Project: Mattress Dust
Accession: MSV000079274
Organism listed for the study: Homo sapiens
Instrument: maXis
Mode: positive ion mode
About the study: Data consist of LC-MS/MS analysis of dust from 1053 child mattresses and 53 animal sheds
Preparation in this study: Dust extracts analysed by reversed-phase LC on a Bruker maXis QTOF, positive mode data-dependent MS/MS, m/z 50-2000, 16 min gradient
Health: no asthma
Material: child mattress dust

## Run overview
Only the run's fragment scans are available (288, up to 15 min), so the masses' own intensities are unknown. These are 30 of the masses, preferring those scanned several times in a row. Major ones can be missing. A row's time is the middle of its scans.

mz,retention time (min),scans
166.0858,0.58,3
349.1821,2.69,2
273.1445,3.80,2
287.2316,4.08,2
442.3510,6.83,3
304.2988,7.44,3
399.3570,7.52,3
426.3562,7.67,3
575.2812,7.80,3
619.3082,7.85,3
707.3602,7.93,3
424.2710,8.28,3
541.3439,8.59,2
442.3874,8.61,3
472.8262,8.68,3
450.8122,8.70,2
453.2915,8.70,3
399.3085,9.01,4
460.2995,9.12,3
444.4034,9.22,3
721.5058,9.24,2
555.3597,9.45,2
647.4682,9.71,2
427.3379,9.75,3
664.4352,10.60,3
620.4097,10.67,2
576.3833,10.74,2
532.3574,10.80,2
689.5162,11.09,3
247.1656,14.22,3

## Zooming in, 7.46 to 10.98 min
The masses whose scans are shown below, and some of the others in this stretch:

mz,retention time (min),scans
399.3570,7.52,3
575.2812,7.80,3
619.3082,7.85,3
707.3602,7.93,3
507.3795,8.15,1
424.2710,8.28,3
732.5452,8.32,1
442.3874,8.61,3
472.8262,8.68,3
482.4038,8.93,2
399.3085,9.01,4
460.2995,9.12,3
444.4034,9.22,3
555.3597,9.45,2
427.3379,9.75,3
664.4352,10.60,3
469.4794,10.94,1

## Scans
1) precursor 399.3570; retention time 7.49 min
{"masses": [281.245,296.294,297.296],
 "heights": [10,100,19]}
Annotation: Likely pendecamaine, CCCCCCCCCCCCCCCC(=O)NCCC[N+](C)(C)CC(=O)[O-] or a close isomer (C23H46N2O3, [M+H]+). Confidence 0.80. Class: Carboxylic acids and derivatives.
Annotated peaks: 281.245: C18H33O2+; 296.294: C19H38NO+

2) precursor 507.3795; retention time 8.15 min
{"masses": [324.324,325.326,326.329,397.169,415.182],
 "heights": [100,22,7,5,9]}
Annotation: Likely CCCCCCCCCCCCCCCCCC(=O)NCCC[N+](C)(C)CC(O)CS(=O)(=O)[O-] or a close isomer (C26H54N2O5S, [M+H]+). Confidence 0.73. Class: Fatty Acyls.
Annotated peaks: 324.324: C21H42NO+

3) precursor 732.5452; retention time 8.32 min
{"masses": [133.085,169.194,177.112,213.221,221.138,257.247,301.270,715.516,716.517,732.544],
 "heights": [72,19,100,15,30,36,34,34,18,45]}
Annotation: Likely CCCCCCCCCCCCOCCOCCOCCOCCOCCOCCOCCOCCOCCOCCOCCOCCO or a close isomer (C36H74O13, [M+NH4]+). Confidence 0.75. Class: Organooxygen compounds.
Annotated peaks: 133.085: C6H13O3+; 169.194: C12H25+; 213.221: C14H29O+; 221.138: C10H21O5+; 257.247: C16H33O2+; 715.516: C36H75O13+ (loss of NH3); 716.517: C35H74NO13+ (loss of CH4); 732.544: precursor

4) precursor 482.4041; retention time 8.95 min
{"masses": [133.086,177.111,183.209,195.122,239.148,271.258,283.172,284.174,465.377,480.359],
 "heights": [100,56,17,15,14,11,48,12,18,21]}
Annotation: C25H56NO7+; most likely C25H52O7 as [M+NH4]+. No structure assigned. Confidence 0.87.
Candidates for C25H52O7 [M+NH4]+, with the chance of each: 0.24 CCCCCCCCCCCCCOCCOCCOCCOCCOCCOCCO; 0.08 CCCCCCCCCCCC(C)OCCOCCOCCOCCOCCOCCO (in silico); 0.68 none of these
Annotated peaks: 183.209: C13H27+; 195.122: C8H19O5+; 239.148: C10H23O6+; 283.172: C12H27O7+; 465.377: C25H53O7+ (loss of NH3)

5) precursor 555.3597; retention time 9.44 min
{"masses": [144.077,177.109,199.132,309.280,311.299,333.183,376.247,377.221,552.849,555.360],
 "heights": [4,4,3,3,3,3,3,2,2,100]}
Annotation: Ion formula probably C32H52NaO6+. This scan alone may not settle the call.

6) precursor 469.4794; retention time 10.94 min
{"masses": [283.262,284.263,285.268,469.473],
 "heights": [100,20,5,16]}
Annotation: Ion formula probably C30H62NO2+. What was isolated is the M+1 isotope of that ion. Confidence 0.79.

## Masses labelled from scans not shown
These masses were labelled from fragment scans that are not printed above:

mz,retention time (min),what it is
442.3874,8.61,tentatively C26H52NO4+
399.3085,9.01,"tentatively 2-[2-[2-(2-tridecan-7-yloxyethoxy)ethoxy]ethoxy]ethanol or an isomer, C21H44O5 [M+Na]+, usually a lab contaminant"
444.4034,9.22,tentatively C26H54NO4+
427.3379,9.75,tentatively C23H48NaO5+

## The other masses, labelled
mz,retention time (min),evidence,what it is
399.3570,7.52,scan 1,"likely pendecamaine or an isomer, C23H46N2O3 [M+H]+, usually a lab contaminant"
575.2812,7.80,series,"likely an ethoxylated polymer, one of a series with steps of C2H4O"
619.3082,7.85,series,"likely an ethoxylated polymer, one of a series with steps of C2H4O"
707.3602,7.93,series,"likely an ethoxylated polymer, one of a series with steps of C2H4O"
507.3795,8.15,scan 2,"likely CCCCCCCCCCCCCCCCCC(=O)NCCC[N+](C)(C)CC(O)CS(=O)(=O)[O-] or an isomer, C26H54N2O5S [M+H]+, usually a lab contaminant"
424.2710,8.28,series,"likely an ethoxylated polymer, one of a series with steps of C2H4O"
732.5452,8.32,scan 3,"likely CCCCCCCCCCCCOCCOCCOCCOCCOCCOCCOCCOCCOCCOCCOCCOCCO or an isomer, C36H74O13 [M+NH4]+, usually a lab contaminant"
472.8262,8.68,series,"likely an ethoxylated polymer, one of a series with steps of C2H4O"
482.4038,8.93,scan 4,probably C25H52O7 [M+NH4]+
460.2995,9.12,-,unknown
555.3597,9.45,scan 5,"tentatively C32H52NaO6+, in a PEG-type series, so probably a contaminant"
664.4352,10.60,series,"likely an ethoxylated polymer, one of a series with steps of C2H4O"
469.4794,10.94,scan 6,perhaps an isotope peak of C30H62NO2+